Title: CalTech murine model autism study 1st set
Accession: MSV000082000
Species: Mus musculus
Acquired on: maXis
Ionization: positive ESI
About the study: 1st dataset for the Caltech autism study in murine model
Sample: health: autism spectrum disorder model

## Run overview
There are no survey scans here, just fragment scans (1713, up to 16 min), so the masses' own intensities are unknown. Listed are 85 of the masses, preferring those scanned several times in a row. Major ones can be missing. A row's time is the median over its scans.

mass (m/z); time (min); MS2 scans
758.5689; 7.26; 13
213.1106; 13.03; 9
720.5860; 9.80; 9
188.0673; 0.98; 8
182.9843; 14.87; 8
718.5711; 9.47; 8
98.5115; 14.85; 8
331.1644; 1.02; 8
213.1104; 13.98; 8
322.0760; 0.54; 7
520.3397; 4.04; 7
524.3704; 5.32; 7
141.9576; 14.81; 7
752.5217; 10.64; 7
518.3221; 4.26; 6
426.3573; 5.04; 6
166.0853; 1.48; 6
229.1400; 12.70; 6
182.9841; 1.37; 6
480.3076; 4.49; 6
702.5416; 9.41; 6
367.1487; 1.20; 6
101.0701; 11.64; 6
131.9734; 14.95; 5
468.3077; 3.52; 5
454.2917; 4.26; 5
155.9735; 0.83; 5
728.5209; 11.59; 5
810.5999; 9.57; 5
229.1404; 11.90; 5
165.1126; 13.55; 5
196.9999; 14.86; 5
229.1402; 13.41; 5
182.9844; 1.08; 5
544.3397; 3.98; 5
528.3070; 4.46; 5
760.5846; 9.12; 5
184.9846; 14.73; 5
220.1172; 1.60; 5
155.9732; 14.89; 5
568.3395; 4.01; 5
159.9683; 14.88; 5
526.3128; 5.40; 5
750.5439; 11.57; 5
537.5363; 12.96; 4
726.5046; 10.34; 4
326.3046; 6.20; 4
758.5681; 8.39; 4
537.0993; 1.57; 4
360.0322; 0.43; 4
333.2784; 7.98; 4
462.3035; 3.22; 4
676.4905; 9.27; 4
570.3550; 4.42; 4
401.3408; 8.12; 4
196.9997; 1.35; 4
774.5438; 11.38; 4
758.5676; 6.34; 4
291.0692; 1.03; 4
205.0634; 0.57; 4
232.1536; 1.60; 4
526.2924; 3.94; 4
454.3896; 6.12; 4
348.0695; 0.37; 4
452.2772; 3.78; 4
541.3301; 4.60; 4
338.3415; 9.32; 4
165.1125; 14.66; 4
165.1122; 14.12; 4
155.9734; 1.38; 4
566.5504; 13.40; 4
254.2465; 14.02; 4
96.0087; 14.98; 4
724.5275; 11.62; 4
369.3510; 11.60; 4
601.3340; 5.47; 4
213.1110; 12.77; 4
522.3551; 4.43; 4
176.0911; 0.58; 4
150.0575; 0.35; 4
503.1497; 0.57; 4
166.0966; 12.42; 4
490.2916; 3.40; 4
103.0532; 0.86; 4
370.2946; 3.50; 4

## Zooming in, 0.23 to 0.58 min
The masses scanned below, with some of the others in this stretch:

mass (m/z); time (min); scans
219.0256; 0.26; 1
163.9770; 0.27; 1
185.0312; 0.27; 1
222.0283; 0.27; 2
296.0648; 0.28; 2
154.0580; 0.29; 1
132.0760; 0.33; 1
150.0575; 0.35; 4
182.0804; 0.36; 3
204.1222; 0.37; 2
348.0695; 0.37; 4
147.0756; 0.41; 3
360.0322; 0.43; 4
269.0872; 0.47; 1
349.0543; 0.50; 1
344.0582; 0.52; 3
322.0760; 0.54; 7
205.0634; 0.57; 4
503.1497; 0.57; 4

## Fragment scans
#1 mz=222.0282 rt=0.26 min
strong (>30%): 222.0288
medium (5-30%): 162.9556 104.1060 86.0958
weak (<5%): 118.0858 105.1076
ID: Likely Phosphocholine, C[N+](C)(C)CCOP(=O)([O-])O (C5H14NO4P, [M+K]+).
Peak formulas, by exact mass: 222.0288 C5H14KNO4P+ (precursor); 162.9556 C2H5KO4P+ loss of C3H9N; 104.1060 C5H14NO+ choline; 86.0958 C5H12N+
Chance of each structure for C5H14NO4P [M+K]+: Phosphocholine, C[N+](C)(C)CCOP(=O)([O-])O (0.79); other (0.21)

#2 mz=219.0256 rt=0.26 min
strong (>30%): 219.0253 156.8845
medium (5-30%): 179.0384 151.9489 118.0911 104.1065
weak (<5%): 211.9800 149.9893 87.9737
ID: Reads as inorganic or metal-containing ion. This scan alone may not settle the call.

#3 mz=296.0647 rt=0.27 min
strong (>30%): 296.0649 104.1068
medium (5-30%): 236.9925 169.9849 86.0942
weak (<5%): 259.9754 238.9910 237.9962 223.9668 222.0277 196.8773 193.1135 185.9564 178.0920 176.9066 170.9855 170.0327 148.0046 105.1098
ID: Likely Glycero-3-phosphocholine, C[N+](C)(C)CCOP(=O)([O-])OCC(O)CO (C8H20NO6P, [M+K]+).
Peak formulas, by exact mass: 296.0649 C8H20KNO6P+ (precursor); 236.9925 C5H11KO6P+ loss of C3H9N; 222.0277 C5H14KNO4P+ loss of C3H6O2; 104.1068 C5H14NO+ choline
Chance of each structure for C8H20NO6P [M+K]+: Glycero-3-phosphocholine, C[N+](C)(C)CCOP(=O)([O-])OCC(O)CO (0.88); other (0.12)

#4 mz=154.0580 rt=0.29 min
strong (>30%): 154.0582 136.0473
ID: Ion C4H9N3NaO2+, likely [M+Na]+ of C4H9N3O2; structure open.
Peak formulas, by exact mass: 154.0582 C4H9N3NaO2+ (precursor); 136.0473 C4H7N3NaO+ loss of H2O
Chance of each structure for C4H9N3O2 [M+Na]+: Creatine, CN(CC(=O)O)C(=N)N (0.48); 2-carbamimidamidopropanoic acid, CC(NC(=N)N)C(=O)O (0.03); other (0.49)

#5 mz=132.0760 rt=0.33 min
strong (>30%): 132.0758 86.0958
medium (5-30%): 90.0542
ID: Appears at about the same time as scan 4, and the two masses fit one molecule, C4H9N3O2, as [M+Na]+ there and [M+H]+ here. That would make the ion C4H10N3O2+.

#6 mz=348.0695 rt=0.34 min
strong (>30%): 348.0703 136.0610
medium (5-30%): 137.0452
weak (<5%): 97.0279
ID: Likely adenosine 5'-monophosphate, Nc1ncnc2c1ncn2C1OC(COP(=O)(O)O)C(O)C1O (C10H14N5O7P, [M+H]+).
Peak formulas, by exact mass: 348.0703 C10H15N5O7P+ (precursor); 137.0452 C5H5N4O+; 136.0610 C5H6N5+ protonated adenine; 97.0279 C5H5O2+
Chance of each structure for C10H14N5O7P [M+H]+: adenosine 5'-monophosphate, Nc1ncnc2c1ncn2C1OC(COP(=O)(O)O)C(O)C1O (0.81); 3'-AMP, Nc1ncnc2c1ncn2C1OC(CO)C(OP(=O)(O)O)C1O (0.03); other (0.16)

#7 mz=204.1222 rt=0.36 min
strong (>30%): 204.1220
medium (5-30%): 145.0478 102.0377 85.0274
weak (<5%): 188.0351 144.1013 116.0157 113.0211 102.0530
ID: Composition C9H18NO4+; not identified further. This scan alone may not settle the call.
Peak formulas, by exact mass: 204.1220 C9H18NO4+ (precursor); 144.1013 C7H14NO2+ loss of C2H4O2; 85.0274 C4H5O2+

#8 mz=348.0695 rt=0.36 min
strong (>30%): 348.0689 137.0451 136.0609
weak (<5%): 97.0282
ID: Likely adenosine 5'-monophosphate, Nc1ncnc2c1ncn2C1OC(COP(=O)(O)O)C(O)C1O (C10H14N5O7P, [M+H]+). Likely class: Purine nucleotides.
Peak formulas, by exact mass: 348.0689 C10H15N5O7P+ (precursor); 137.0451 C5H5N4O+; 136.0609 C5H6N5+ protonated adenine; 97.0282 C5H5O2+
Chance of each structure for C10H14N5O7P [M+H]+: adenosine 5'-monophosphate, Nc1ncnc2c1ncn2C1OC(COP(=O)(O)O)C(O)C1O (0.81); 3'-AMP, Nc1ncnc2c1ncn2C1OC(CO)C(OP(=O)(O)O)C1O (0.03); other (0.16)

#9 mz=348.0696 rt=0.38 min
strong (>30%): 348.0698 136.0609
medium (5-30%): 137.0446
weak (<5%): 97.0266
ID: Likely adenosine 5'-monophosphate, Nc1ncnc2c1ncn2C1OC(COP(=O)(O)O)C(O)C1O (C10H14N5O7P, [M+H]+).
Peak formulas, by exact mass: 348.0698 C10H15N5O7P+ (precursor); 136.0609 C5H6N5+ protonated adenine
Chance of each structure for C10H14N5O7P [M+H]+: adenosine 5'-monophosphate, Nc1ncnc2c1ncn2C1OC(COP(=O)(O)O)C(O)C1O (0.81); 3'-AMP, Nc1ncnc2c1ncn2C1OC(CO)C(OP(=O)(O)O)C1O (0.03); other (0.16)

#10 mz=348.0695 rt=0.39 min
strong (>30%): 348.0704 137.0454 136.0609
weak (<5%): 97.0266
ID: Likely adenosine 5'-monophosphate, Nc1ncnc2c1ncn2C1OC(COP(=O)(O)O)C(O)C1O (C10H14N5O7P, [M+H]+). Likely class: Purine nucleotides.
Peak formulas, by exact mass: 348.0704 C10H15N5O7P+ (precursor); 137.0454 C5H5N4O+; 136.0609 C5H6N5+ protonated adenine
Chance of each structure for C10H14N5O7P [M+H]+: adenosine 5'-monophosphate, Nc1ncnc2c1ncn2C1OC(COP(=O)(O)O)C(O)C1O (0.81); 3'-AMP, Nc1ncnc2c1ncn2C1OC(CO)C(OP(=O)(O)O)C1O (0.03); other (0.16)

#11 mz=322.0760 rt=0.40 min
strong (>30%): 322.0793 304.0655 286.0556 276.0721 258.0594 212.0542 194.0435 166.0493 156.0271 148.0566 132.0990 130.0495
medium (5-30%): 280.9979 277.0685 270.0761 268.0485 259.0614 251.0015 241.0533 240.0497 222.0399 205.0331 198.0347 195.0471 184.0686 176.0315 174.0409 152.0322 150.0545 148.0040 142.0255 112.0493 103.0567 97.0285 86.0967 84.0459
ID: Ion C11H16NO10+, likely [M+H]+ of C11H15NO10; structure open. This scan alone may not settle the call.
Peak formulas, by exact mass: 304.0655 C11H14NO9+ loss of H2O; 286.0556 C11H12NO8+ loss of 2 H2O; 258.0594 C10H12NO7+ loss of CH2O2 + H2O; 251.0015 C7H7O10+ loss of C4H9N; 240.0497 C10H10NO6+; 212.0542 C9H10NO5+; 205.0331 C7H9O7+; 194.0435 C9H8NO4+; 166.0493 C8H8NO3+; 150.0545 C8H8NO2+; 142.0255 C6H6O4+•; 130.0495 C5H8NO3+; 97.0285 C5H5O2+; 86.0967 C5H12N+
Chance of each structure for C11H15NO10 [M+H]+: O=C(O)CCC(NC(=O)CC(O)(CC(=O)O)C(=O)O)C(=O)O (0.10); O=C(O)CCC(NC(=O)C(O)(CC(=O)O)CC(=O)O)C(=O)O (0.05); O=C(O)CCC(NC(C(=O)O)C(CC(=O)O)C(=O)O)C(=O)O (in silico) (0.03); other (0.82)

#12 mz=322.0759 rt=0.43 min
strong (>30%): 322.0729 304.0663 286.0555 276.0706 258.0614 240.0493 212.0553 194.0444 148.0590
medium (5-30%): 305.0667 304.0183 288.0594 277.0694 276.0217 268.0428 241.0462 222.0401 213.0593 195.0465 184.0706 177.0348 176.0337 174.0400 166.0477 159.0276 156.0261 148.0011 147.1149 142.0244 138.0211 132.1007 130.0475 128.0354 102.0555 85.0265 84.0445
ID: Mass differences fit 2 H2O to 286.0555, CH2O2 to 276.0706. Small ions: 84.0445 C4H6NO+. Commonly read as 84.0445 (glutamate or glutamine fragment), though other structures fit. Ranked ion formulas (unconfirmed): C12H20NO5S2+, score 0.12.

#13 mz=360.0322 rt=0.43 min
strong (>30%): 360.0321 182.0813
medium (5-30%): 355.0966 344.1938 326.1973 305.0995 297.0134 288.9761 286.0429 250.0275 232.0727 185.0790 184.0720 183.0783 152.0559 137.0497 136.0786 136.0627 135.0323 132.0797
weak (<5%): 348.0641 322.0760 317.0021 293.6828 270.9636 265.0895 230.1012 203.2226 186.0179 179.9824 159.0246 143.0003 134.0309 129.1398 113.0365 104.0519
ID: Small ions: 132.0797 C9H10N+.

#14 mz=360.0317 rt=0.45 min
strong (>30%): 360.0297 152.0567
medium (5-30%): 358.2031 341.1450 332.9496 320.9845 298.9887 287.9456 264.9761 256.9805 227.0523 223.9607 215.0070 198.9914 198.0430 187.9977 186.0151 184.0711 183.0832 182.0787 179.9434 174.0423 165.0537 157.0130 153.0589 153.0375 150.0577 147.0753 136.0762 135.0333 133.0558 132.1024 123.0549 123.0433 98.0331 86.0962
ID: Best ion formula, uncertain: C11H15KNO10+. Another ion of the same compound would help confirm this.

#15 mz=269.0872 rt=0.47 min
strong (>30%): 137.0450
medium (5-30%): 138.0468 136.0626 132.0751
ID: Likely Inosine, O=c1nc[nH]c2c1ncn2C1OC(CO)C(O)C1O (C10H12N4O5, [M+H]+).
Peak formulas, by exact mass: 137.0450 C5H5N4O+; 136.0626 C7H8N2O+•; 132.0751 C4H10N3O2+
Chance of each structure for C10H12N4O5 [M+H]+: Inosine, O=c1nc[nH]c2c1ncn2C1OC(CO)C(O)C1O (0.89); other (0.11)

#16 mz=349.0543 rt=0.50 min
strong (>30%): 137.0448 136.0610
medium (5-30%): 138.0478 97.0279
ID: Tentatively Inosine-5'-monophosphate, O=c1nc[nH]c2c1ncn2C1OC(COP(=O)(O)O)C(O)C1O (C10H13N4O8P, [M+H]+).
Peak formulas, by exact mass: 137.0448 C5H5N4O+; 97.0279 C5H5O2+
Chance of each structure for C10H13N4O8P [M+H]+: Inosine-5'-monophosphate, O=c1nc[nH]c2c1ncn2C1OC(COP(=O)(O)O)C(O)C1O (0.68); other (0.32)

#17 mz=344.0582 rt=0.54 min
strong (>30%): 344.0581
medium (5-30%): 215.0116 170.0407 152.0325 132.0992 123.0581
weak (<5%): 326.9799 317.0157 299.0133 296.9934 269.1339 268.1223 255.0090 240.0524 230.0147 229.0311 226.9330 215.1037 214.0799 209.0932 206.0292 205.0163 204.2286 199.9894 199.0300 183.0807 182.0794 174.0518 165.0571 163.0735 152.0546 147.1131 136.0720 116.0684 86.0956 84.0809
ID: Appears at about the same time as scan 11, and together they fit one molecule, C11H15NO10, as [M+H]+ there and [M+Na]+ here. So this ion is probably C11H15NNaO10+.

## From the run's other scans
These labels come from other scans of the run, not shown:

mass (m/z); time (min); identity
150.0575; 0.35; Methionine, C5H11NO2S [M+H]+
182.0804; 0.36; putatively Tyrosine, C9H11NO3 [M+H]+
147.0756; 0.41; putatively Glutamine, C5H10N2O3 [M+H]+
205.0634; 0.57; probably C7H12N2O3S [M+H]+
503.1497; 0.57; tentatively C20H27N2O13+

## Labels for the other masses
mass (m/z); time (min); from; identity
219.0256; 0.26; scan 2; probably an inorganic or metal-containing ion
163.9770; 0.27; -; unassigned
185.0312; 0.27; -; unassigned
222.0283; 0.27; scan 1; likely Phosphocholine, C5H14NO4P [M+K]+
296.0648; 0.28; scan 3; likely Glycero-3-phosphocholine, C8H20NO6P [M+K]+
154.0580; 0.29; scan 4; probably C4H9N3O2 [M+Na]+
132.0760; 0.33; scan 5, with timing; probably [M+H]+ of the molecule that gives 154.0580 (C4H9N3O2)
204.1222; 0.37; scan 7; probably C9H18NO4+
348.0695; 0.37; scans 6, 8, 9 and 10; likely adenosine 5'-monophosphate, C10H14N5O7P [M+H]+
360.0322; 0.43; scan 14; tentatively C11H15KNO10+
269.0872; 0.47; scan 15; likely Inosine, C10H12N4O5 [M+H]+
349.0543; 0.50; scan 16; tentatively Inosine-5'-monophosphate, C10H13N4O8P [M+H]+
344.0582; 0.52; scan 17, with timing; probably [M+Na]+ of the molecule that gives 322.0760 (C11H15NO10)
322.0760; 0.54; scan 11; probably C11H15NO10 [M+H]+

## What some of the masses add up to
- At 0.29 min, 2 masses probably come from one molecule, C4H9N3O2: 154.0580 [M+Na]+ and 132.0760 [M+H]+.
- At 0.54 min, 2 masses probably come from one molecule, C11H15NO10: 322.0760 [M+H]+ and 344.0582 [M+Na]+.